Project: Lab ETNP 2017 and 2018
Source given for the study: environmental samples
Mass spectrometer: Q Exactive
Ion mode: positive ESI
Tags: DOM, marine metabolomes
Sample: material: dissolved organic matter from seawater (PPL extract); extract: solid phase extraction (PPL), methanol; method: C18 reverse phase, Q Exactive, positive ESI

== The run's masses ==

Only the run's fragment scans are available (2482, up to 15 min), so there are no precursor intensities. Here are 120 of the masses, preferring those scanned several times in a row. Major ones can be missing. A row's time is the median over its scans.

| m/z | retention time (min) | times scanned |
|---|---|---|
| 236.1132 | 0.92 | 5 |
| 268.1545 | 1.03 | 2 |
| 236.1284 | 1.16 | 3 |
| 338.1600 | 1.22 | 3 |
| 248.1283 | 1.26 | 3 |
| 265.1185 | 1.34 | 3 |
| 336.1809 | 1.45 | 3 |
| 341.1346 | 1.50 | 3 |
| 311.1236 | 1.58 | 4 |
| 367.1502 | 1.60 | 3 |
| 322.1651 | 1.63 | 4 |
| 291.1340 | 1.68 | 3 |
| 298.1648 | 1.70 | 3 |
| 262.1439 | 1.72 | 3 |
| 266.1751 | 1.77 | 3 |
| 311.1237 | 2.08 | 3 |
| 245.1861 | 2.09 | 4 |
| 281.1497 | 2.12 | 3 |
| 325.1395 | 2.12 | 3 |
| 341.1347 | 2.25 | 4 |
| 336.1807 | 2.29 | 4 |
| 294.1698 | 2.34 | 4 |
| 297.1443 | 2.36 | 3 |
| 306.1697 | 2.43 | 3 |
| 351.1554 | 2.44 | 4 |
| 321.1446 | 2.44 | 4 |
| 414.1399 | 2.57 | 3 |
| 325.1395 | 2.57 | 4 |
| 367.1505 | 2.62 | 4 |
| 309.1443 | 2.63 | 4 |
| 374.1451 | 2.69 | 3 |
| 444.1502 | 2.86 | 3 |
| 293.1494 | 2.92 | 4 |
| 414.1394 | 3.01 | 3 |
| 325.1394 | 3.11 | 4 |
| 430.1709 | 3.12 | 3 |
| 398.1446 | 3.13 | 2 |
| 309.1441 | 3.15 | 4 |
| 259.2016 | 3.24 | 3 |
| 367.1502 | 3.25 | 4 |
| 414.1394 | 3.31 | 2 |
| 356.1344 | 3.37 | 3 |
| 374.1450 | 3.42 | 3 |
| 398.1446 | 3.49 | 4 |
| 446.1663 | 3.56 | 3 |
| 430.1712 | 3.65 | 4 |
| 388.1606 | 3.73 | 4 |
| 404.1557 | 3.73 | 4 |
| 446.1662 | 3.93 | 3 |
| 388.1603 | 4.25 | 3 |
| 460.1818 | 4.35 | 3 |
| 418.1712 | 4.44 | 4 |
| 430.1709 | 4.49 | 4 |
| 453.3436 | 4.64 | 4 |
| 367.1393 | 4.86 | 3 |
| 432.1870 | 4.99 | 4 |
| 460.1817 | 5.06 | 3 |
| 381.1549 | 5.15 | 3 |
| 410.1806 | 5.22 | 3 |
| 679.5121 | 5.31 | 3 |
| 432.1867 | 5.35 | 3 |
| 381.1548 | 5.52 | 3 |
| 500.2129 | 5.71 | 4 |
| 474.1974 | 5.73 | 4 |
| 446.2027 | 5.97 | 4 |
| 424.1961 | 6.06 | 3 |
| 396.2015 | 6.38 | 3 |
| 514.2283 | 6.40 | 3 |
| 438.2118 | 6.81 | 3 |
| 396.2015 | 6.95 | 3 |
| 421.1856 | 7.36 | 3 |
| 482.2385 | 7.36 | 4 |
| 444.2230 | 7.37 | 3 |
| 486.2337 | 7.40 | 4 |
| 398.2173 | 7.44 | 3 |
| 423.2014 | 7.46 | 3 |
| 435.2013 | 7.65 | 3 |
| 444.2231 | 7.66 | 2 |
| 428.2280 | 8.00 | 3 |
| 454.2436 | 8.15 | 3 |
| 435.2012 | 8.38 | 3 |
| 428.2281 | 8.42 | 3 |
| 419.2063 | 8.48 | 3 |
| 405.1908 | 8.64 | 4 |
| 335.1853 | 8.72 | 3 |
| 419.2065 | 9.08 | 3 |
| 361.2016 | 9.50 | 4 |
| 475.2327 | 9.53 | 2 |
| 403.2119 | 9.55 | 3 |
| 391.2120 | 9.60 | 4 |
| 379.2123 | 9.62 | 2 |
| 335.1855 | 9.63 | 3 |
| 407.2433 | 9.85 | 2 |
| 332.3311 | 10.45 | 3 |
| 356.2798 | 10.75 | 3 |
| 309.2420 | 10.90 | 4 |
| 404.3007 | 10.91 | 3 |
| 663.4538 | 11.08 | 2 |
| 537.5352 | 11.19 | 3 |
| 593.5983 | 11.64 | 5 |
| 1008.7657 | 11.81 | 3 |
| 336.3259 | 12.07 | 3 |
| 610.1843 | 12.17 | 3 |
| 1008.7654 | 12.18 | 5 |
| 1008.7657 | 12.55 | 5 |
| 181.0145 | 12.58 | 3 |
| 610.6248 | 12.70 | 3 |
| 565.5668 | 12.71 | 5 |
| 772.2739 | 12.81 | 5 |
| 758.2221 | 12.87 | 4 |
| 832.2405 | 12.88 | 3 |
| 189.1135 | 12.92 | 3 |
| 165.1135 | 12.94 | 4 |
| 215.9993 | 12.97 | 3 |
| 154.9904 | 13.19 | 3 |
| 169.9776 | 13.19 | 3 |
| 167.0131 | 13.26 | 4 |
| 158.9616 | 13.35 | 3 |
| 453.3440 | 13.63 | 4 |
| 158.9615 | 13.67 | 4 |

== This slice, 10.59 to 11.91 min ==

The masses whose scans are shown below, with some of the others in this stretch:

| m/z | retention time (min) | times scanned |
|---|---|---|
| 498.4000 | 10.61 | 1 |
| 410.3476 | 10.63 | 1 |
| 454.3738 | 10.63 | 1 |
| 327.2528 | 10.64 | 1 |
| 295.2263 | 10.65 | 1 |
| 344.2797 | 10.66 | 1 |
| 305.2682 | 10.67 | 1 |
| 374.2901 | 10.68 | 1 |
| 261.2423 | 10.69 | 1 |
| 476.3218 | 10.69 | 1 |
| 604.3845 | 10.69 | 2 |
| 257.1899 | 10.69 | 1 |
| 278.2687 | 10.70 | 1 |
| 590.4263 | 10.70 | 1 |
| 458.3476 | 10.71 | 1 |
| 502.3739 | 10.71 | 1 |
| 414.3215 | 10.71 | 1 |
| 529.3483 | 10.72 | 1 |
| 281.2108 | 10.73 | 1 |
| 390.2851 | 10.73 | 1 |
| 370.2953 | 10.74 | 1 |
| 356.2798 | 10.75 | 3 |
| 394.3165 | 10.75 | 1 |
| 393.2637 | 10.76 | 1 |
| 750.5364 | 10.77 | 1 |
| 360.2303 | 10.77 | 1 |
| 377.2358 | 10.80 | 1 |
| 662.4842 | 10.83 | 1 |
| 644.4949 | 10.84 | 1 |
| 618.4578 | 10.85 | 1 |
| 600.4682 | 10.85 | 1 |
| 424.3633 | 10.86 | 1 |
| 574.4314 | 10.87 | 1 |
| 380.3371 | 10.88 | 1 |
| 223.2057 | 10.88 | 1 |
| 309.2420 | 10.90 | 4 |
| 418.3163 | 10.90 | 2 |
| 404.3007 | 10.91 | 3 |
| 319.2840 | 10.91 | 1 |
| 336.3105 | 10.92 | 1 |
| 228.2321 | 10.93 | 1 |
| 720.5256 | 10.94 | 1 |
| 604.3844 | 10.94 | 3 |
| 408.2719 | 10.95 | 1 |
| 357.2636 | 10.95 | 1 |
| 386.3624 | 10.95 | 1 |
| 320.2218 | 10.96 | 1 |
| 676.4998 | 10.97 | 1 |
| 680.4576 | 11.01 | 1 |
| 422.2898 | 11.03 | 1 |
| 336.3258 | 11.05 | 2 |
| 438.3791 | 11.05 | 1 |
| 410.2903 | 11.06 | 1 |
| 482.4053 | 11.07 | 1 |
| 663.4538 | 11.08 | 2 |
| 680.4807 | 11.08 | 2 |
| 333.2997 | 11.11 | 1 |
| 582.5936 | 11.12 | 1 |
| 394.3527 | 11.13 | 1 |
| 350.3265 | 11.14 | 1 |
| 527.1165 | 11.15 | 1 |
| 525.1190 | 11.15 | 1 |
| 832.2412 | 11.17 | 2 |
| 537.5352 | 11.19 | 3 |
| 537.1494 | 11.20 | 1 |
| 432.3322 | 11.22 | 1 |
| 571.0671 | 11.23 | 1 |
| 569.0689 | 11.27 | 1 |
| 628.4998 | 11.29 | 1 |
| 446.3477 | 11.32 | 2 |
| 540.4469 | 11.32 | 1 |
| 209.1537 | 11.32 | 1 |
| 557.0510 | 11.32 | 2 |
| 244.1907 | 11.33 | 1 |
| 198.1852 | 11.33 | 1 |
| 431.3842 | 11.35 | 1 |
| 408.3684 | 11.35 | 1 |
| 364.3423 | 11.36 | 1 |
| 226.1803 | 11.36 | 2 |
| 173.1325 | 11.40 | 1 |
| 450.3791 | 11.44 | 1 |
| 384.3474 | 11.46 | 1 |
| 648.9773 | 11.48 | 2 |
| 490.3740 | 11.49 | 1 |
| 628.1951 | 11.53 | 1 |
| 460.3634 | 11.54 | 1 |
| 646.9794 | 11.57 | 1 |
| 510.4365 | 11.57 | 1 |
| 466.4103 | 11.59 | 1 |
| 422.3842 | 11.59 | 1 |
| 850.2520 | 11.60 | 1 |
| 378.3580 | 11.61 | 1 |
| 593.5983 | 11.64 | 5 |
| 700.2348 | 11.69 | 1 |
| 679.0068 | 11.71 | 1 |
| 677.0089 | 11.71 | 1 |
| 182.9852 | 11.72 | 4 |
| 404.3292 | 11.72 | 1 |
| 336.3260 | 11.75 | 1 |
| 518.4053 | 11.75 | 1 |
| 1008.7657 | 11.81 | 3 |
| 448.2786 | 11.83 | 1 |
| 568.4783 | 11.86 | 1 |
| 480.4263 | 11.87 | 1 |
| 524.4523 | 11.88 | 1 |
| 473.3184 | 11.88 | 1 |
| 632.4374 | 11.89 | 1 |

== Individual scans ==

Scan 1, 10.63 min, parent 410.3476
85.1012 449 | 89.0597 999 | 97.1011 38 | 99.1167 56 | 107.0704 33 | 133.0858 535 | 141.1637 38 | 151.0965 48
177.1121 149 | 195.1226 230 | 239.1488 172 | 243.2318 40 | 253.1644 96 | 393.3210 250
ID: Tentatively 2-[2-[2-[2-(2-undecoxyethoxy)ethoxy]ethoxy]ethoxy]ethanol, CCCCCCCCCCCOCCOCCOCCOCCOCCO or a related isomer (C21H44O6, [M+NH4]+).
Annotated peaks: 85.1012 = C6H13+ | 99.1167 = C7H15+ | 151.0965 = C6H15O4+ | 195.1226 = C8H19O5+ | 239.1488 = C10H23O6+ (C11H25N lost) | 253.1644 = C11H25O6+ (C10H23N lost) | 393.3210 = C21H45O6+ (NH3 lost)

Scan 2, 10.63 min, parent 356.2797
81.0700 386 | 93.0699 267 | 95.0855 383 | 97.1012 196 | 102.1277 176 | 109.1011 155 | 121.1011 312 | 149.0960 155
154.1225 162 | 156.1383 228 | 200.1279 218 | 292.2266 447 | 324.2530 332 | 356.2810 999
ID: Ion formula C20H38NO4+; adduct and structure open.
Annotated peaks: 81.0700 = C6H9+ | 93.0699 = C7H9+ | 95.0855 = C7H11+ | 97.1012 = C7H13+ | 102.1277 = C6H16N+ | 109.1011 = C8H13+ | 121.1011 = C9H13+ | 149.0960 = C10H13O+ | 154.1225 = C9H16NO+ | 156.1383 = C9H18NO+ | 200.1279 = C10H18NO3+ (C10H20O lost) | 292.2266 = C18H30NO2+ | 324.2530 = C19H34NO3+ (CH4O lost) | 356.2810 = C20H38NO4+ (precursor)

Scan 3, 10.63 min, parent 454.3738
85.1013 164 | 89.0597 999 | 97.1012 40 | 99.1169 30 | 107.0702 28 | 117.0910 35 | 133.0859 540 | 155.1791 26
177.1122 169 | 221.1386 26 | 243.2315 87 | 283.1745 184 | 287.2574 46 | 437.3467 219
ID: Tentatively CCCCCCCCCCCOCCOCCOCCOCCOCCOCCO or a related isomer (C23H48O7, [M+NH4]+). Likely class: Organooxygen compounds.
Annotated peaks: 85.1013 = C6H13+ | 89.0597 = C4H9O2+ | 97.1012 = C7H13+ | 133.0859 = C6H13O3+ | 177.1122 = C8H17O4+ | 243.2315 = C15H31O2+ | 283.1745 = C12H27O7+ (C11H25N lost) | 437.3467 = C23H49O7+ (NH3 lost)

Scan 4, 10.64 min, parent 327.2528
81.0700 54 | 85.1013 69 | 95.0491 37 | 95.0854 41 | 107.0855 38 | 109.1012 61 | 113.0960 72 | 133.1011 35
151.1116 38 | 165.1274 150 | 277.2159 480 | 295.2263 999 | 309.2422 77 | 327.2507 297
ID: C19H35O4+; most likely C19H34O4 as [M+H]+. No structure assigned.
Ranked candidates for C19H34O4 [M+H]+: methyl 9,12-dioxooctadecanoate, CCCCCCC(=O)CCC(=O)CCCCCCCC(=O)OC, p=0.22 | methyl 8,11-dioxooctadecanoate, CCCCCCCC(=O)CCC(=O)CCCCCCC(=O)OC, p=0.03 | not listed, p=0.75
Annotated peaks: 81.0700 = C6H9+ | 85.1013 = C6H13+ | 95.0854 = C7H11+ | 109.1012 = C8H13+ | 113.0960 = C7H13O+ | 165.1274 = C11H17O+ (C8H18O3 lost) | 277.2159 = C18H29O2+ | 295.2263 = C18H31O3+ (CH4O lost) | 309.2422 = C19H33O3+ (H2O lost) | 327.2507 = C19H35O4+ (precursor)

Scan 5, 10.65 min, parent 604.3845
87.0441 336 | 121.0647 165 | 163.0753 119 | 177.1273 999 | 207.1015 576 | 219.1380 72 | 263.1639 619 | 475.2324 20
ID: [M+NH4]+ of C34H50O8, probably Cc1cc(CCC(=O)OCCOCCOCCOC(=O)CCc2cc(C)c(O)c(C(C)(C)C)c2)cc(C(C)(C)C)c1O. Likely class: Benzene and substituted derivatives.
Ranked candidates for C34H50O8 [M+NH4]+: Cc1cc(CCC(=O)OCCOCCOCCOC(=O)CCc2cc(C)c(O)c(C(C)(C)C)c2)cc(C(C)(C)C)c1O, p=0.85 | not listed, p=0.15
Annotated peaks: 87.0441 = C4H7O2+ | 121.0647 = C8H9O+ | 163.0753 = C10H11O2+ | 177.1273 = C12H17O+ (*Cc1cc(C)c(O)c(C(C)(C)C)c1) | 207.1015 = C12H15O3+ | 219.1380 = C14H19O2+ (*C(=O)CCc1cc(C)c(O)c(C(C)(C)C)c1) | 263.1639 = C16H23O3+ (*CCOC(=O)CCc1cc(C)c(O)c(C(C)(C)C)c1)

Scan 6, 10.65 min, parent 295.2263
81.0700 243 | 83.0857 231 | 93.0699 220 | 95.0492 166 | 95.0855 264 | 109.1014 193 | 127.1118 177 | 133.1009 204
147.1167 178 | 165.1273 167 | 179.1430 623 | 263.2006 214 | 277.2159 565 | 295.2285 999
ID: Ion formula C18H31O3+; adduct and structure open.
Annotated peaks: 81.0700 = C6H9+ | 83.0857 = C6H11+ | 93.0699 = C7H9+ | 95.0492 = C6H7O+ | 95.0855 = C7H11+ | 109.1014 = C8H13+ (C10H18O3 lost) | 127.1118 = C8H15O+ (C10H16O2 lost) | 133.1009 = C10H13+ (C8H18O3 lost) | 147.1167 = C11H15+ (C7H16O3 lost) | 165.1273 = C11H17O+ (C7H14O2 lost) | 179.1430 = C12H19O+ (C6H12O2 lost) | 263.2006 = C17H27O2+ (CH4O lost) | 277.2159 = C18H29O2+ (H2O lost) | 295.2285 = C18H31O3+ (precursor)

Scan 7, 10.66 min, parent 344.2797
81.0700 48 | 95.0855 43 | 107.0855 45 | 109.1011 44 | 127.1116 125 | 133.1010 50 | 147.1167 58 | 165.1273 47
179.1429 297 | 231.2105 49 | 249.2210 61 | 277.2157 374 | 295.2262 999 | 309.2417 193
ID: Appears at about the same time as scan 4, and the two masses fit one molecule, C19H34O4, as [M+H]+ there and [M+NH4]+ here. The ion is then C19H38NO4+.
Annotated peaks: 81.0700 = C6H9+ | 95.0855 = C7H11+ | 107.0855 = C8H11+ | 109.1011 = C8H13+ | 127.1116 = C8H15O+ | 133.1010 = C10H13+ | 147.1167 = C11H15+ | 165.1273 = C11H17O+ | 179.1429 = C12H19O+ | 231.2105 = C17H27+ | 249.2210 = C17H29O+ | 277.2157 = C18H29O2+ | 295.2262 = C18H31O3+ | 309.2417 = C19H33O3+ (H2O + NH3 lost)

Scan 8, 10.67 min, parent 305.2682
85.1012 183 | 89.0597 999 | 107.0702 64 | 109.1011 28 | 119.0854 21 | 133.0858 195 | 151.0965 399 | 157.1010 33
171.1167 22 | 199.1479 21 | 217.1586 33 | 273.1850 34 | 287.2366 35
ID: Likely 2-[2-(2-undecoxyethoxy)ethoxy]ethanol, CCCCCCCCCCCOCCOCCOCCO or a close isomer (C17H36O4, [M+H]+). Likely class: Organooxygen compounds.
Annotated peaks: 85.1012 = C6H13+ | 107.0702 = C4H11O3+ (C13H26O lost) | 151.0965 = C6H15O4+ (C11H22 lost)

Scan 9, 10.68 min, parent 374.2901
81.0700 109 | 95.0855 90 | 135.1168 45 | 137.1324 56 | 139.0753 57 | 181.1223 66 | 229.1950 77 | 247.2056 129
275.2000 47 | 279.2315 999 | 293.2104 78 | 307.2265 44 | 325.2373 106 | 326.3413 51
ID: C20H40NO5+; most likely C20H36O5 as [M+NH4]+. No structure assigned.
Annotated peaks: 81.0700 = C6H9+ | 95.0855 = C7H11+ | 135.1168 = C10H15+ | 137.1324 = C10H17+ | 139.0753 = C8H11O2+ | 181.1223 = C11H17O2+ | 229.1950 = C17H25+ | 247.2056 = C17H27O+ | 275.2000 = C18H27O2+ | 279.2315 = C18H31O2+ | 293.2104 = C18H29O3+ | 307.2265 = C19H31O3+ | 325.2373 = C19H33O4+

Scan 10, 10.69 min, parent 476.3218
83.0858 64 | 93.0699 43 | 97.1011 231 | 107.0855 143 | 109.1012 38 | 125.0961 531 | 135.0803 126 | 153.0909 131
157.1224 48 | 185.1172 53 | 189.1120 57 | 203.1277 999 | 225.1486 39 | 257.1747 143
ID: Best ion formula, uncertain: C24H46NO8+.
Annotated peaks: 83.0858 = C6H11+ | 93.0699 = C7H9+ | 97.1011 = C7H13+ | 107.0855 = C8H11+ | 125.0961 = C8H13O+ | 135.0803 = C9H11O+ | 153.0909 = C9H13O2+ | 157.1224 = C9H17O2+ | 185.1172 = C10H17O3+ | 189.1120 = C9H17O4+ | 203.1277 = C10H19O4+ | 257.1747 = C14H25O4+

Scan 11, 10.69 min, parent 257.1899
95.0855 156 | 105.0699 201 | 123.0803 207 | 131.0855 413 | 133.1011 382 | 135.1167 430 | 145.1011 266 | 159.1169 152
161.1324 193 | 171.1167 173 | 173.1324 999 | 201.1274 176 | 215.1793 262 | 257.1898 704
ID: Ion formula C18H25O+; adduct and structure open.
Annotated peaks: 95.0855 = C7H11+ (C11H14O lost) | 105.0699 = C8H9+ (C10H16O lost) | 123.0803 = C8H11O+ (C10H14 lost) | 131.0855 = C10H11+ (C8H14O lost) | 133.1011 = C10H13+ (C8H12O lost) | 135.1167 = C10H15+ (C8H10O lost) | 145.1011 = C11H13+ (C7H12O lost) | 159.1169 = C12H15+ (C6H10O lost) | 161.1324 = C12H17+ (C6H8O lost) | 171.1167 = C13H15+ (C5H10O lost) | 173.1324 = C13H17+ (C5H8O lost) | 201.1274 = C14H17O+ (C4H8 lost) | 215.1793 = C16H23+ (C2H2O lost) | 257.1898 = C18H25O+ (precursor)

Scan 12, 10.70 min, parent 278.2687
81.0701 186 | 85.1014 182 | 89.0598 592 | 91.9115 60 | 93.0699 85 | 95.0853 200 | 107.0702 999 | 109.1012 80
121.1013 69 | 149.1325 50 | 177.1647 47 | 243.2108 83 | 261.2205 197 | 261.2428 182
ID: Tentatively 2-(2-undecoxyethoxy)ethanol, CCCCCCCCCCCOCCOCCO or a related isomer (C15H32O3, [M+NH4]+).
Ranked candidates for C15H32O3 [M+NH4]+: 2-(2-undecoxyethoxy)ethanol, CCCCCCCCCCCOCCOCCO, p=0.32 | not listed, p=0.68
Annotated peaks: 81.0701 = C6H9+ | 85.1014 = C6H13+ | 93.0699 = C7H9+ | 95.0853 = C7H11+ | 107.0702 = C4H11O3+ (C11H25N lost) | 109.1012 = C8H13+ | 121.1013 = C9H13+ | 149.1325 = C11H17+ | 261.2428 = C15H33O3+ (NH3 lost)

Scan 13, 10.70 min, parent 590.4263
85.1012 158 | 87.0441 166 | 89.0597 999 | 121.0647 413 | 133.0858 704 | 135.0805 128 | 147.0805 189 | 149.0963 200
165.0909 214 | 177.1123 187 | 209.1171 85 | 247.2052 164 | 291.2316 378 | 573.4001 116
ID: Tentatively CCCCCCCCCc1ccc(OCCOCCOCCOCCOCCOCCOCCOCCO)cc1 or a related isomer (C31H56O9, [M+NH4]+). Likely class: Phenol ethers.
Ranked candidates for C31H56O9 [M+NH4]+: CCCCCCCCCc1ccc(OCCOCCOCCOCCOCCOCCOCCOCCO)cc1, p=0.30 | CCCCCCC(C)(C)c1ccc(OCCOCCOCCOCCOCCOCCOCCOCCO)cc1, p=0.20 | not listed, p=0.50
Annotated peaks: 85.1012 = C6H13+ | 87.0441 = C4H7O2+ | 121.0647 = C8H9O+ | 135.0805 = C9H11O+ | 147.0805 = C10H11O+ | 149.0963 = C10H13O+ | 165.0909 = C10H13O2+ | 209.1171 = C12H17O3+ | 247.2052 = C17H27O+ | 291.2316 = C19H31O2+ | 573.4001 = C31H57O9+ (NH3 lost)

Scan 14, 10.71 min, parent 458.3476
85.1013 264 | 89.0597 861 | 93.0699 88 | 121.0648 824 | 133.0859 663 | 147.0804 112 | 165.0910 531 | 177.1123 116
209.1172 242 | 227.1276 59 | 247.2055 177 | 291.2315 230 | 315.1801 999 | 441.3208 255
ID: C25H48NO6+; most likely C25H44O6 as [M+NH4]+. No structure assigned. Likely class: Benzene and substituted derivatives.
Ranked candidates for C25H44O6 [M+NH4]+: CCCCCCC(C)(C)c1ccc(OCCOCCOCCOCCOCCO)cc1, p=0.28 | CCCCCCCCCc1ccc(OCCOCCOCCOCCOCCO)cc1, p=0.14 | not listed, p=0.58
Annotated peaks: 85.1013 = C6H13+ | 93.0699 = C7H9+ | 121.0648 = C8H9O+ | 147.0804 = C10H11O+ | 165.0910 = C10H13O2+ | 209.1172 = C12H17O3+ | 227.1276 = C12H19O4+ | 247.2055 = C17H27O+ | 315.1801 = C16H27O6+ (C9H21N lost) | 441.3208 = C25H45O6+ (NH3 lost)

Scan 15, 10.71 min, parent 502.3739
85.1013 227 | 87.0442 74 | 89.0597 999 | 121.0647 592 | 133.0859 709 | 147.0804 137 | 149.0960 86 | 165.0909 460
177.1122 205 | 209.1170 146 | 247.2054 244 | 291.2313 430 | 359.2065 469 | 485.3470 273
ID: C27H52NO7+; most likely C27H48O7 as [M+NH4]+. No structure assigned. Likely class: Benzene and substituted derivatives.
Ranked candidates for C27H48O7 [M+NH4]+: CCCCCCC(C)(C)c1ccc(OCCOCCOCCOCCOCCOCCO)cc1, p=0.21 | CCCCCCCCCc1ccc(OCCOCCOCCOCCOCCOCCO)cc1, p=0.14 | not listed, p=0.65
Annotated peaks: 85.1013 = C6H13+ | 87.0442 = C4H7O2+ | 121.0647 = C8H9O+ | 147.0804 = C10H11O+ | 149.0960 = C10H13O+ | 165.0909 = C10H13O2+ | 209.1170 = C12H17O3+ | 247.2054 = C17H27O+ | 359.2065 = C18H31O7+ (C9H21N lost) | 485.3470 = C27H49O7+ (NH3 lost)

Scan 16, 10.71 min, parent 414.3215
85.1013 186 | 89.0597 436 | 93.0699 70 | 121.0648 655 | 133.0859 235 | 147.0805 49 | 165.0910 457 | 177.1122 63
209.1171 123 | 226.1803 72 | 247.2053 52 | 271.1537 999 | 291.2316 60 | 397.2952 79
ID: C23H44NO5+; most likely C23H40O5 as [M+NH4]+. No structure assigned.
Annotated peaks: 85.1013 = C6H13+ | 93.0699 = C7H9+ | 121.0648 = C8H9O+ | 147.0805 = C10H11O+ | 165.0910 = C10H13O2+ | 209.1171 = C12H17O3+ | 226.1803 = C13H24NO2+ (C10H20O3 lost) | 271.1537 = C14H23O5+ (C9H21N lost) | 397.2952 = C23H41O5+ (NH3 lost)

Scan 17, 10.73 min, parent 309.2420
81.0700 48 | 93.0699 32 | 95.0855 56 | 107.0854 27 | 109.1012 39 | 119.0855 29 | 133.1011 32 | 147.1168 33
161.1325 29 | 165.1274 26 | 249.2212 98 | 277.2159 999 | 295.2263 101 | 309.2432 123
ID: Ion formula C19H33O3+; adduct and structure open.
Annotated peaks: 81.0700 = C6H9+ | 95.0855 = C7H11+ | 249.2212 = C17H29O+ (C2H4O2 lost) | 277.2159 = C18H29O2+ (CH4O lost) | 295.2263 = C18H31O3+ (CH2 lost) | 309.2432 = C19H33O3+ (precursor)

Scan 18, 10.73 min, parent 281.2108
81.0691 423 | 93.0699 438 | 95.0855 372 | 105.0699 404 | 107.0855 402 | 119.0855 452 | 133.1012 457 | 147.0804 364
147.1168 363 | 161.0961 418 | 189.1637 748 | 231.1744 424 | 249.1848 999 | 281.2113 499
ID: Ion formula C17H29O3+; adduct and structure open.
Annotated peaks: 81.0691 = C6H9+ | 93.0699 = C7H9+ (C10H20O3 lost) | 95.0855 = C7H11+ (C10H18O3 lost) | 105.0699 = C8H9+ (C9H20O3 lost) | 107.0855 = C8H11+ (C9H18O3 lost) | 119.0855 = C9H11+ (C8H18O3 lost) | 133.1012 = C10H13+ (C7H16O3 lost) | 147.0804 = C10H11O+ | 147.1168 = C11H15+ (C6H14O3 lost) | 189.1637 = C14H21+ (C3H8O3 lost) | 231.1744 = C16H23O+ | 249.1848 = C16H25O2+ (CH4O lost) | 281.2113 = C17H29O3+ (precursor)

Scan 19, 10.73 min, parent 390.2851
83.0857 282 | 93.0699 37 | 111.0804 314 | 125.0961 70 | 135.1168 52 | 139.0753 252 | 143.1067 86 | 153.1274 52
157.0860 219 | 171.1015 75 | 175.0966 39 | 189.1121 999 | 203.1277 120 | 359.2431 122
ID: C20H40NO6+; most likely C20H36O6 as [M+NH4]+. No structure assigned.
Annotated peaks: 83.0857 = C6H11+ | 111.0804 = C7H11O+ | 125.0961 = C8H13O+ | 135.1168 = C10H15+ | 139.0753 = C8H11O2+ | 143.1067 = C8H15O2+ | 153.1274 = C10H17O+ | 157.0860 = C8H13O3+ | 171.1015 = C9H15O3+ | 189.1121 = C9H17O4+ | 203.1277 = C10H19O4+ (C10H21NO2 lost) | 359.2431 = C19H35O6+ (CH5N lost)

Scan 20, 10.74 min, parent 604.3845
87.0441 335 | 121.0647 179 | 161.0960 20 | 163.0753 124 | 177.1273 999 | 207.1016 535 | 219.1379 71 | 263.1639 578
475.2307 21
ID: [M+NH4]+ of C34H50O8, probably Cc1cc(CCC(=O)OCCOCCOCCOC(=O)CCc2cc(C)c(O)c(C(C)(C)C)c2)cc(C(C)(C)C)c1O. Likely class: Benzene and substituted derivatives.
Ranked candidates for C34H50O8 [M+NH4]+: Cc1cc(CCC(=O)OCCOCCOCCOC(=O)CCc2cc(C)c(O)c(C(C)(C)C)c2)cc(C(C)(C)C)c1O, p=0.85 | not listed, p=0.15
Annotated peaks: 87.0441 = C4H7O2+ | 121.0647 = C8H9O+ | 163.0753 = C10H11O2+ | 177.1273 = C12H17O+ (*Cc1cc(C)c(O)c(C(C)(C)C)c1) | 207.1016 = C12H15O3+ | 219.1379 = C14H19O2+ (*C(=O)CCc1cc(C)c(O)c(C(C)(C)C)c1) | 263.1639 = C16H23O3+ (*CCOC(=O)CCc1cc(C)c(O)c(C(C)(C)C)c1)

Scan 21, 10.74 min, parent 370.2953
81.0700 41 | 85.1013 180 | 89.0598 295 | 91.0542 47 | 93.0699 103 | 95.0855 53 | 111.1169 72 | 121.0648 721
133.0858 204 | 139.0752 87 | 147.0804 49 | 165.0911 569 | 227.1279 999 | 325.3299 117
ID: C21H40NO4+; most likely C21H36O4 as [M+NH4]+. No structure assigned.
Ranked candidates for C21H36O4 [M+NH4]+: CCCCCCC(C)(C)c1ccc(OCCOCCOCCO)cc1, p=0.29 | not listed, p=0.71
Annotated peaks: 81.0700 = C6H9+ | 85.1013 = C6H13+ | 91.0542 = C7H7+ | 93.0699 = C7H9+ | 95.0855 = C7H11+ | 111.1169 = C8H15+ | 121.0648 = C8H9O+ | 139.0752 = C8H11O2+ | 147.0804 = C10H11O+ | 165.0911 = C10H13O2+ | 227.1279 = C12H19O4+ (C9H21N lost)

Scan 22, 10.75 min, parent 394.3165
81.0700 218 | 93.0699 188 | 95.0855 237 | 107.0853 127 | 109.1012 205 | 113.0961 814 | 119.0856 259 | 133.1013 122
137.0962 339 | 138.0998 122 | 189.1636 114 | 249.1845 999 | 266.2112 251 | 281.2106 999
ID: C20H44NO6+; most likely C20H40O6 as [M+NH4]+. No structure assigned. This scan alone may not settle the call.
Ranked candidates for C20H40O6 [M+NH4]+: 2-[2-[2-(2-dodecoxyethoxy)ethoxy]ethoxy]acetic acid, CCCCCCCCCCCCOCCOCCOCCOCC(=O)O, p=0.27 | not listed, p=0.73
Annotated peaks: 81.0700 = C6H9+ | 93.0699 = C7H9+ | 95.0855 = C7H11+ | 107.0853 = C8H11+ | 109.1012 = C8H13+ | 113.0961 = C7H13O+ | 119.0856 = C9H11+ | 133.1013 = C10H13+ | 137.0962 = C9H13O+ | 189.1636 = C14H21+ | 281.2106 = C17H29O3+

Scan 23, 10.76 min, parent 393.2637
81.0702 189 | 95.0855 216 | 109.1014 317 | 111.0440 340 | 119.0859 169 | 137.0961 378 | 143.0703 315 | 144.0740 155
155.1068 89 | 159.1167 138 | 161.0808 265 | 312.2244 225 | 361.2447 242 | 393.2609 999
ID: Tentative formulas, best first: C23H37O5+ 0.63. Under C23H37O5+: assigned product ions: 161.0808 C7H13O4+, 159.1167 C12H15+, 155.1068 C9H15O2+, 143.0703 C7H11O3+, 137.0961 C9H13O+, 119.0859 C9H11+, 111.0440 C6H7O2+, 109.1014 C8H13+, 95.0855 C7H11+, 81.0702 C6H9+.

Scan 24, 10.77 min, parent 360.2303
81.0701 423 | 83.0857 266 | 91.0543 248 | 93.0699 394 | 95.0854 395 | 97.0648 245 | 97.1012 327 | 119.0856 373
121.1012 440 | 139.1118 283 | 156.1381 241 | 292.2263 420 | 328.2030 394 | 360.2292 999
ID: Precursor loses CH4O to 328.2030. Small ions: 156.1381 C9H18NO+, 139.1118 C9H15O+, 121.1012 C9H13+, 119.0856 C9H11+, 97.1012 C7H13+, 97.0648 C6H9O+, 95.0854 C7H11+, 93.0699 C7H9+, 91.0543 C7H7+, 83.0857 C6H11+, 81.0701 C6H9+. Tentative formulas, best first: C18H35NO4P+ 0.27.

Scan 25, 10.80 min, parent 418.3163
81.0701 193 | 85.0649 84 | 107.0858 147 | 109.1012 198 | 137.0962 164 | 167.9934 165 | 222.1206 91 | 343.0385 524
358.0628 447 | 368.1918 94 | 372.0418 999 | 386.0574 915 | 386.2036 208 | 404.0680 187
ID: Ion formula C22H44NO6+; adduct and structure open. This scan alone may not settle the call. Much of the strong signal is not assigned to this ion.

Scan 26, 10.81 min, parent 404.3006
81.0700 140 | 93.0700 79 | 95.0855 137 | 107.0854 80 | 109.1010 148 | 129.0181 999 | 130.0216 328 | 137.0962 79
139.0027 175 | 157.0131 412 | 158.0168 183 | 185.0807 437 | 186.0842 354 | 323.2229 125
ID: C21H42NO6+; most likely C21H38O6 as [M+NH4]+. No structure assigned. This scan alone may not settle the call.
Annotated peaks: 81.0700 = C6H9+ | 93.0700 = C7H9+ | 95.0855 = C7H11+ | 107.0854 = C8H11+ | 109.1010 = C8H13+ | 129.0181 = C5H5O4+ | 137.0962 = C9H13O+ | 157.0131 = C6H5O5+ | 185.0807 = C9H13O4+ | 323.2229 = C19H31O4+

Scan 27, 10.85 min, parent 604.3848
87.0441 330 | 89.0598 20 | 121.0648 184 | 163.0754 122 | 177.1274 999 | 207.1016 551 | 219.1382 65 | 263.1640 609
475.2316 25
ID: [M+NH4]+ of C34H50O8, probably Cc1cc(CCC(=O)OCCOCCOCCOC(=O)CCc2cc(C)c(O)c(C(C)(C)C)c2)cc(C(C)(C)C)c1O. Likely class: Benzene and substituted derivatives.
Ranked candidates for C34H50O8 [M+NH4]+: Cc1cc(CCC(=O)OCCOCCOCCOC(=O)CCc2cc(C)c(O)c(C(C)(C)C)c2)cc(C(C)(C)C)c1O, p=0.85 | not listed, p=0.15
Annotated peaks: 87.0441 = C4H7O2+ | 121.0648 = C8H9O+ | 163.0754 = C10H11O2+ | 177.1274 = C12H17O+ (*Cc1cc(C)c(O)c(C(C)(C)C)c1) | 207.1016 = C12H15O3+ | 219.1382 = C14H19O2+ (*C(=O)CCc1cc(C)c(O)c(C(C)(C)C)c1) | 263.1640 = C16H23O3+ (*CCOC(=O)CCc1cc(C)c(O)c(C(C)(C)C)c1)

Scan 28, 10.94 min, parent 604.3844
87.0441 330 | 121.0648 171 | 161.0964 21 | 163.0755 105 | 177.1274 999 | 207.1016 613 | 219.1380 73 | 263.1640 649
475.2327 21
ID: [M+NH4]+ of C34H50O8, probably Cc1cc(CCC(=O)OCCOCCOCCOC(=O)CCc2cc(C)c(O)c(C(C)(C)C)c2)cc(C(C)(C)C)c1O. Likely class: Benzene and substituted derivatives.
Ranked candidates for C34H50O8 [M+NH4]+: Cc1cc(CCC(=O)OCCOCCOCCOC(=O)CCc2cc(C)c(O)c(C(C)(C)C)c2)cc(C(C)(C)C)c1O, p=0.85 | not listed, p=0.15
Annotated peaks: 87.0441 = C4H7O2+ | 121.0648 = C8H9O+ | 163.0755 = C10H11O2+ | 177.1274 = C12H17O+ (*Cc1cc(C)c(O)c(C(C)(C)C)c1) | 207.1016 = C12H15O3+ | 219.1380 = C14H19O2+ (*C(=O)CCc1cc(C)c(O)c(C(C)(C)C)c1) | 263.1640 = C16H23O3+ (*CCOC(=O)CCc1cc(C)c(O)c(C(C)(C)C)c1)

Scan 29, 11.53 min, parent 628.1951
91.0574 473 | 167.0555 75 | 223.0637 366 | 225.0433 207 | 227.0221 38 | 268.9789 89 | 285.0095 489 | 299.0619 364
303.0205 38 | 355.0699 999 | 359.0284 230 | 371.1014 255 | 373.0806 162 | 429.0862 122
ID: Likely siloxane background ion.

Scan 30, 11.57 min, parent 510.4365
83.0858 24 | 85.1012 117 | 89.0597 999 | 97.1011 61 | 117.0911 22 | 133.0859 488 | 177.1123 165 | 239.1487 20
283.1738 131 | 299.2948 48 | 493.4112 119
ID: Tentatively CCCCCCCCCCCCCCCOCCOCCOCCOCCOCCOCCO or a related isomer (C27H56O7, [M+NH4]+). Likely class: Organooxygen compounds.
Annotated peaks: 85.1012 = C6H13+ | 97.1011 = C7H13+ | 493.4112 = C27H57O7+ (NH3 lost)

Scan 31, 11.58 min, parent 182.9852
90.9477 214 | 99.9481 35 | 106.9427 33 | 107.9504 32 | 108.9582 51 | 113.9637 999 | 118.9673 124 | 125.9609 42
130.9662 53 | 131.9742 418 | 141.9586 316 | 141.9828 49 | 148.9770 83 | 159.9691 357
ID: Reads as iron adduct ion (FeC5H7N2O2+).

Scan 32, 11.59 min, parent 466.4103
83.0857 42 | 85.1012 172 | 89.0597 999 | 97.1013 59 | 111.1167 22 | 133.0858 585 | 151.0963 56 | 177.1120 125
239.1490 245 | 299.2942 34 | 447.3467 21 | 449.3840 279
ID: Tentatively CCCCCCCCCCCCCCCOCCOCCOCCOCCOCCO or a related isomer (C25H52O6, [M+NH4]+).
Annotated peaks: 83.0857 = C6H11+ | 85.1012 = C6H13+ | 97.1013 = C7H13+ | 151.0963 = C6H15O4+ | 239.1490 = C10H23O6+ | 449.3840 = C25H53O6+ (NH3 lost)

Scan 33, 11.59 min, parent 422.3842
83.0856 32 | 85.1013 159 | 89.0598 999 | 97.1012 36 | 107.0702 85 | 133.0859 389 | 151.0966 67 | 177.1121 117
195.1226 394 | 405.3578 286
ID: Tentatively 2-[2-[2-(2-pentadecoxyethoxy)ethoxy]ethoxy]ethanol, CCCCCCCCCCCCCCCOCCOCCOCCOCCO or a related isomer (C23H48O5, [M+NH4]+).
Annotated peaks: 85.1013 = C6H13+ | 107.0702 = C4H11O3+ | 151.0966 = C6H15O4+ | 195.1226 = C8H19O5+ | 405.3578 = C23H49O5+ (NH3 lost)

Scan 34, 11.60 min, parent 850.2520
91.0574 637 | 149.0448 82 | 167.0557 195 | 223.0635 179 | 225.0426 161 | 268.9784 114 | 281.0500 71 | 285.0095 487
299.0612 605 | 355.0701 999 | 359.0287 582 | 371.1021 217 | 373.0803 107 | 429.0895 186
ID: Likely siloxane background ion.

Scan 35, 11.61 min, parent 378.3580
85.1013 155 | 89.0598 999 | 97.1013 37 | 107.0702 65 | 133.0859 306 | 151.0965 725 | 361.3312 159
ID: Tentatively 2-[2-(2-pentadecoxyethoxy)ethoxy]ethanol, CCCCCCCCCCCCCCCOCCOCCOCCO or a related isomer (C21H44O4, [M+NH4]+). Likely class: Organooxygen compounds.
Annotated peaks: 85.1013 = C6H13+ | 107.0702 = C4H11O3+ | 151.0965 = C6H15O4+ | 361.3312 = C21H45O4+ (NH3 lost)

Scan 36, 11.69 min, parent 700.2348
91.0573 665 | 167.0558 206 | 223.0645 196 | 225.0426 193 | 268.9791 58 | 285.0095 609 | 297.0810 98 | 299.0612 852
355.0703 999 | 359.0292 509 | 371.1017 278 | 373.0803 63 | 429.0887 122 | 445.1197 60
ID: Likely siloxane background ion.

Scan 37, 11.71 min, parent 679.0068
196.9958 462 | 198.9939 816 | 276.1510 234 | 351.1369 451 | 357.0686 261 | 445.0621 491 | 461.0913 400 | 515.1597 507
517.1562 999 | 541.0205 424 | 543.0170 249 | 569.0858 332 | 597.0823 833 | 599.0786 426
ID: Unknown.

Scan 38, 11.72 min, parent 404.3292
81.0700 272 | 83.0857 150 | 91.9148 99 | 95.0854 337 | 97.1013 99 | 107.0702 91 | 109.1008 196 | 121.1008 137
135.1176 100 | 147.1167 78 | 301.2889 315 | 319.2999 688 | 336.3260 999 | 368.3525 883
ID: Best ion formula, uncertain: C23H47ClNO2+.
Annotated peaks: 81.0700 = C6H9+ | 83.0857 = C6H11+ | 95.0854 = C7H11+ | 97.1013 = C7H13+ | 109.1008 = C8H13+ | 121.1008 = C9H13+ | 135.1176 = C10H15+ | 147.1167 = C11H15+ | 336.3260 = C22H42NO+ | 368.3525 = C23H46NO2+ (HCl lost)

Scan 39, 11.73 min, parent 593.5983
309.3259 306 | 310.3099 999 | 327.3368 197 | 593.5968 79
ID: Likely CCCCCCCCCCCCCCCCCC(=O)NCCNC(=O)CCCCCCCCCCCCCCCCC or a close isomer (C38H76N2O2, [M+H]+).
Annotated peaks: 309.3259 = C20H41N2+ | 310.3099 = C20H40NO+ | 327.3368 = C20H43N2O+ | 593.5968 = C38H77N2O2+ (precursor)

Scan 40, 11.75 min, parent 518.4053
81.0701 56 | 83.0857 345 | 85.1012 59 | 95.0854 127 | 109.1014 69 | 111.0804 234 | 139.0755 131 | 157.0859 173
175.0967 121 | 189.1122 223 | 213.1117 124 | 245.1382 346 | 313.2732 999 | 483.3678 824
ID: Best ion formula, uncertain: C28H56NO7+.
Annotated peaks: 81.0701 = C6H9+ | 83.0857 = C6H11+ | 85.1012 = C6H13+ | 95.0854 = C7H11+ | 109.1014 = C8H13+ | 111.0804 = C7H11O+ | 139.0755 = C8H11O2+ | 157.0859 = C8H13O3+ | 175.0967 = C8H15O4+ | 189.1122 = C9H17O4+ | 213.1117 = C11H17O4+ | 245.1382 = C12H21O5+ | 313.2732 = C19H37O3+ | 483.3678 = C28H51O6+ (H2O + NH3 lost)

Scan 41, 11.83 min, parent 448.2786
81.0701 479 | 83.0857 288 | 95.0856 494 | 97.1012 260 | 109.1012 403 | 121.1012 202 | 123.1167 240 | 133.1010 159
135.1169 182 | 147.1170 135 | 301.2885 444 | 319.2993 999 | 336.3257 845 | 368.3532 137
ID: Small ions: 147.1170 C11H15+, 135.1169 C10H15+, 133.1010 C10H13+, 123.1167 C9H15+, 121.1012 C9H13+, 109.1012 C8H13+, 97.1012 C7H13+, 95.0856 C7H11+, 83.0857 C6H11+, 81.0701 C6H9+.

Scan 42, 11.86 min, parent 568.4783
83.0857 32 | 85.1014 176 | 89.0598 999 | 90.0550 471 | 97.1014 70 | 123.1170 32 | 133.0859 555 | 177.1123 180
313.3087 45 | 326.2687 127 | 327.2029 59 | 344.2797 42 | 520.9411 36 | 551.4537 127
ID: Best ion formula, uncertain: C30H66NO8+.
Annotated peaks: 85.1014 = C6H13+ | 97.1014 = C7H13+ | 551.4537 = C30H63O8+ (NH3 lost)

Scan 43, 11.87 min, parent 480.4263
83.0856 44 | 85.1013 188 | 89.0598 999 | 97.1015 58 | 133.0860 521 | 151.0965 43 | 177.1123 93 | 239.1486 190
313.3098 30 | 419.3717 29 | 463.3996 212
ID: Tentatively 2-[2-[2-[2-(2-hexadecoxyethoxy)ethoxy]ethoxy]ethoxy]ethanol, CCCCCCCCCCCCCCCCOCCOCCOCCOCCOCCO or a related isomer (C26H54O6, [M+NH4]+). Likely class: Organooxygen compounds.
Annotated peaks: 83.0856 = C6H11+ | 85.1013 = C6H13+ | 97.1015 = C7H13+ | 151.0965 = C6H15O4+ | 239.1486 = C10H23O6+ | 463.3996 = C26H55O6+ (NH3 lost)

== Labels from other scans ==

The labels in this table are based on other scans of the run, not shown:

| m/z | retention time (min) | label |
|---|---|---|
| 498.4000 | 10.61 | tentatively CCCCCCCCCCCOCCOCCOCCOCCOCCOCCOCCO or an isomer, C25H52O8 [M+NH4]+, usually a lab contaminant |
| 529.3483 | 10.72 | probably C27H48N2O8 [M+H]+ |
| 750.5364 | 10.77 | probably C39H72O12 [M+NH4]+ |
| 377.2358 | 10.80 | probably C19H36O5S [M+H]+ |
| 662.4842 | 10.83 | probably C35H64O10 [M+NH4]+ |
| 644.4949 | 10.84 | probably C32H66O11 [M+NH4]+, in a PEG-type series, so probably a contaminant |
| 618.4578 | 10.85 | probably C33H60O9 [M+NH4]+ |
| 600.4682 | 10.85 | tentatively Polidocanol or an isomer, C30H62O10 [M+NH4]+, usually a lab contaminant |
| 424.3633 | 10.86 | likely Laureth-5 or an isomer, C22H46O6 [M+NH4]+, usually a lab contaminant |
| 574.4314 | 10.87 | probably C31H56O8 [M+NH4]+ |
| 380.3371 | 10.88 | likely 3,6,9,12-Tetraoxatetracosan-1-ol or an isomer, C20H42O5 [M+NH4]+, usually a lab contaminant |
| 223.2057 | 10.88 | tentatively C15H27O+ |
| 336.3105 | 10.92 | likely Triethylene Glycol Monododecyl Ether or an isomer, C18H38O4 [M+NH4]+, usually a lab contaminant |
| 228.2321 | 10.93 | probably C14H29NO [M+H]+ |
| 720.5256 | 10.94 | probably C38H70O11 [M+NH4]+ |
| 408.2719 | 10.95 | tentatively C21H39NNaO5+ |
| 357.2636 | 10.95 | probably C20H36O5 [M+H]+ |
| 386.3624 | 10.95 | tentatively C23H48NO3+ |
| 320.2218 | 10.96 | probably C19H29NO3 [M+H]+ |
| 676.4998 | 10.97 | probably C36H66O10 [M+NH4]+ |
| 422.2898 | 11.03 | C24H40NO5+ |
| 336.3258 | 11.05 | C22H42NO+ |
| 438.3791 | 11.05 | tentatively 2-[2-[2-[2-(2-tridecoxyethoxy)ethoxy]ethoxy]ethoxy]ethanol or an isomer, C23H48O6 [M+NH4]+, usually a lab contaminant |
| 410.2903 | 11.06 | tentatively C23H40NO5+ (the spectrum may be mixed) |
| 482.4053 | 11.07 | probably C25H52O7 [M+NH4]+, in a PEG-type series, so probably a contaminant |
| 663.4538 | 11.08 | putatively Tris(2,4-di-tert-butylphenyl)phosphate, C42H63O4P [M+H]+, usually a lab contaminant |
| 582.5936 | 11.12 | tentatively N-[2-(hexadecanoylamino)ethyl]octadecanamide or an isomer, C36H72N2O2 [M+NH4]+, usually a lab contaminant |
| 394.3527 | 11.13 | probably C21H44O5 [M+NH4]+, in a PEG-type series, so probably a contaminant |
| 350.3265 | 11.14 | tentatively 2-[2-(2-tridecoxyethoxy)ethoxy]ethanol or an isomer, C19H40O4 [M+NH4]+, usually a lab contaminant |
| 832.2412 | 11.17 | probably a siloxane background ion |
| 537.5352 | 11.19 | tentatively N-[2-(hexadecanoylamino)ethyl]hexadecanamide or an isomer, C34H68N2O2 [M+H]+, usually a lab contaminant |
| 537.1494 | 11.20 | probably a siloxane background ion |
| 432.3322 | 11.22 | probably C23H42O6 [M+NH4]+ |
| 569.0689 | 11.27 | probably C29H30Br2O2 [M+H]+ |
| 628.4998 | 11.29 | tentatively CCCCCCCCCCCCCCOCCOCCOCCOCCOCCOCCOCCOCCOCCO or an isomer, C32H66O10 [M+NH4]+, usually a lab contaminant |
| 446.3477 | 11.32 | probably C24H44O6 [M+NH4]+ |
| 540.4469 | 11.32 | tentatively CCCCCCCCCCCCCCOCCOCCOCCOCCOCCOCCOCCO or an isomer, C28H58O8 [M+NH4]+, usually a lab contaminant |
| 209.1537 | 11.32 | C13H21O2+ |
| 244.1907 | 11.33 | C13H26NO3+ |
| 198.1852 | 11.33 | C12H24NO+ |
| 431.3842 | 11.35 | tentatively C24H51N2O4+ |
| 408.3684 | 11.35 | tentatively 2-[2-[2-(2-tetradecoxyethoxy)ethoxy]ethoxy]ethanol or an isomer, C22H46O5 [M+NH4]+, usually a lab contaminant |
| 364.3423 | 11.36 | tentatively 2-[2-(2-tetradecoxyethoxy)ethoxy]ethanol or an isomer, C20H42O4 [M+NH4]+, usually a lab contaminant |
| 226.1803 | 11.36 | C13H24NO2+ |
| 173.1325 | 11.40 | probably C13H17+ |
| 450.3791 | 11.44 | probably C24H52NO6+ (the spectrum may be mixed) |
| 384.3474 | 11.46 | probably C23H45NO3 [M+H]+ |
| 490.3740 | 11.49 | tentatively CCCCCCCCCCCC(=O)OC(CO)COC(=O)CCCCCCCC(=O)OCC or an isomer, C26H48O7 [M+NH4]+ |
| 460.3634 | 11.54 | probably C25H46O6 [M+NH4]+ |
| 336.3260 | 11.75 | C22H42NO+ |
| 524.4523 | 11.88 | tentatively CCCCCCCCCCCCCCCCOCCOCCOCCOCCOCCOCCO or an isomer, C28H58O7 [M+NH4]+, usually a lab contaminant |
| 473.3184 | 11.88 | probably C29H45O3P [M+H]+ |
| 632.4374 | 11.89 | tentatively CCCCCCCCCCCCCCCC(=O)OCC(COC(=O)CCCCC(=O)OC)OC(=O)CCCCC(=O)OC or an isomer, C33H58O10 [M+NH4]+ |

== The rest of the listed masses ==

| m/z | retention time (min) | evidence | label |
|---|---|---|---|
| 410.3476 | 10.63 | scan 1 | tentatively 2-[2-[2-[2-(2-undecoxyethoxy)ethoxy]ethoxy]ethoxy]ethanol or an isomer, C21H44O6 [M+NH4]+, usually a lab contaminant |
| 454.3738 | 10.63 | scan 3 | tentatively CCCCCCCCCCCOCCOCCOCCOCCOCCOCCO or an isomer, C23H48O7 [M+NH4]+, usually a lab contaminant |
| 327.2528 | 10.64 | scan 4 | probably C19H34O4 [M+H]+ |
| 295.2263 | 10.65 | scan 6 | C18H31O3+ |
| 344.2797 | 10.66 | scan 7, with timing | probably [M+NH4]+ of the molecule that gives 327.2528 (C19H34O4) |
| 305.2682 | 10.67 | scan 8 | likely 2-[2-(2-undecoxyethoxy)ethoxy]ethanol or an isomer, C17H36O4 [M+H]+, usually a lab contaminant |
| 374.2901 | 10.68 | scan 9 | probably C20H36O5 [M+NH4]+ |
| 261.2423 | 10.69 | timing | probably [M+H]+ of the molecule that gives 278.2687 (tentatively 2-(2-undecoxyethoxy)ethanol or an isomer), usually a lab contaminant |
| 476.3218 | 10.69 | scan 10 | tentatively C24H46NO8+ |
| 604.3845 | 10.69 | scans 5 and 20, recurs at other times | likely Cc1cc(CCC(=O)OCCOCCOCCOC(=O)CCc2cc(C)c(O)c(C(C)(C)C)c2)cc(C(C)(C)C)c1O, C34H50O8 [M+NH4]+, usually a lab contaminant (perhaps background, or a peak's tail) |
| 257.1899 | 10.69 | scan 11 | C18H25O+ |
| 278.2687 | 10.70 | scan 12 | tentatively 2-(2-undecoxyethoxy)ethanol or an isomer, C15H32O3 [M+NH4]+, usually a lab contaminant |
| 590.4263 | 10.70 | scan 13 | tentatively CCCCCCCCCc1ccc(OCCOCCOCCOCCOCCOCCOCCOCCO)cc1 or an isomer, C31H56O9 [M+NH4]+, usually a lab contaminant |
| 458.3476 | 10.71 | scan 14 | probably C25H44O6 [M+NH4]+ |
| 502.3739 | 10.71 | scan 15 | probably C27H48O7 [M+NH4]+ |
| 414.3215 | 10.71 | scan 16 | probably C23H40O5 [M+NH4]+ |
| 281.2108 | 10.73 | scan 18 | C17H29O3+ |
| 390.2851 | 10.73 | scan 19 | probably C20H36O6 [M+NH4]+ |
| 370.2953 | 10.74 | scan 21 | probably C21H36O4 [M+NH4]+ |
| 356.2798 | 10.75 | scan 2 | C20H38NO4+ |
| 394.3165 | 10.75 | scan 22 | probably C20H40O6 [M+NH4]+ |
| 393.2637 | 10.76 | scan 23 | unknown |
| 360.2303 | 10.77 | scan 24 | unknown |
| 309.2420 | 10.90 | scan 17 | C19H33O3+ |
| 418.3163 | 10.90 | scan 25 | probably C22H44NO6+ (the spectrum may be mixed) |
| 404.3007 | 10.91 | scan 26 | probably C21H38O6 [M+NH4]+ |
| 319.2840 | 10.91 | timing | probably [M+H]+ of the molecule that gives 336.3105 (likely Triethylene Glycol Monododecyl Ether or an isomer), usually a lab contaminant |
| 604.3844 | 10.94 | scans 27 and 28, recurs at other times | likely Cc1cc(CCC(=O)OCCOCCOCCOC(=O)CCc2cc(C)c(O)c(C(C)(C)C)c2)cc(C(C)(C)C)c1O, C34H50O8 [M+NH4]+, usually a lab contaminant (perhaps background, or a peak's tail) |
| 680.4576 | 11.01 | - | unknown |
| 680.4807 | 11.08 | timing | probably [M+NH4]+ of the molecule that gives 663.4538 (putatively Tris(2,4-di-tert-butylphenyl)phosphate), usually a lab contaminant |
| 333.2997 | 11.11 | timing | probably [M+H]+ of the molecule that gives 350.3265 (tentatively 2-[2-(2-tridecoxyethoxy)ethoxy]ethanol or an isomer), usually a lab contaminant |
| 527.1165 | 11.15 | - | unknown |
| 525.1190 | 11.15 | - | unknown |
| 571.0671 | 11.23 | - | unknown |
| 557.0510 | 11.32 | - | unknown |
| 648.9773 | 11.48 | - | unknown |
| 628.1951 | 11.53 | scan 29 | probably a siloxane background ion |
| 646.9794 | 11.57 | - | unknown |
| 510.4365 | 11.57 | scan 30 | tentatively CCCCCCCCCCCCCCCOCCOCCOCCOCCOCCOCCO or an isomer, C27H56O7 [M+NH4]+, usually a lab contaminant |
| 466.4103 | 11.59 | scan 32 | tentatively CCCCCCCCCCCCCCCOCCOCCOCCOCCOCCO or an isomer, C25H52O6 [M+NH4]+, usually a lab contaminant |
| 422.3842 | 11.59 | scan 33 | tentatively 2-[2-[2-(2-pentadecoxyethoxy)ethoxy]ethoxy]ethanol or an isomer, C23H48O5 [M+NH4]+, usually a lab contaminant |
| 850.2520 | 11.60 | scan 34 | probably a siloxane background ion |
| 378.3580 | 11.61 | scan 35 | tentatively 2-[2-(2-pentadecoxyethoxy)ethoxy]ethanol or an isomer, C21H44O4 [M+NH4]+, usually a lab contaminant |
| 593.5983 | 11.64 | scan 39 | likely CCCCCCCCCCCCCCCCCC(=O)NCCNC(=O)CCCCCCCCCCCCCCCCC or an isomer, C38H76N2O2 [M+H]+, usually a lab contaminant |
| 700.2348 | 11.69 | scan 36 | probably a siloxane background ion |
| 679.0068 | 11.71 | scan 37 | unknown |
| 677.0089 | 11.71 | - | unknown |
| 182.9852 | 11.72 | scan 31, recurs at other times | probably an iron adduct ion (perhaps background, or a peak's tail) |
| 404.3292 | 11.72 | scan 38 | tentatively C23H47ClNO2+ |
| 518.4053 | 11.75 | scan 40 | tentatively C28H56NO7+ |
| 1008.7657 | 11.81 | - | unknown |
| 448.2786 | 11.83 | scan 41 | unknown |
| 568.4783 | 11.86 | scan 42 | tentatively C30H66NO8+, in a PEG-type series, so probably a contaminant |
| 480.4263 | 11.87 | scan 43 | tentatively 2-[2-[2-[2-(2-hexadecoxyethoxy)ethoxy]ethoxy]ethoxy]ethanol or an isomer, C26H54O6 [M+NH4]+, usually a lab contaminant |

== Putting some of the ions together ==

- At 10.64 min, 2 masses probably come from one molecule, C19H34O4: 327.2528 [M+H]+ and 344.2797 [M+NH4]+.
- At 10.70 min, 2 masses probably come from one molecule, tentatively 2-(2-undecoxyethoxy)ethanol or an isomer (C15H32O3), usually a lab contaminant: 278.2687 [M+NH4]+ and 261.2423 [M+H]+.
- At 10.92 min, 2 masses probably come from one molecule, likely Triethylene Glycol Monododecyl Ether or an isomer (C18H38O4), usually a lab contaminant: 336.3105 [M+NH4]+ and 319.2840 [M+H]+.
- At 11.08 min, 2 masses probably come from one molecule, putatively Tris(2,4-di-tert-butylphenyl)phosphate (C42H63O4P), usually a lab contaminant: 663.4538 [M+H]+ and 680.4807 [M+NH4]+.
- At 11.14 min, 2 masses probably come from one molecule, tentatively 2-[2-(2-tridecoxyethoxy)ethoxy]ethanol or an isomer (C19H40O4), usually a lab contaminant: 350.3265 [M+NH4]+ and 333.2997 [M+H]+.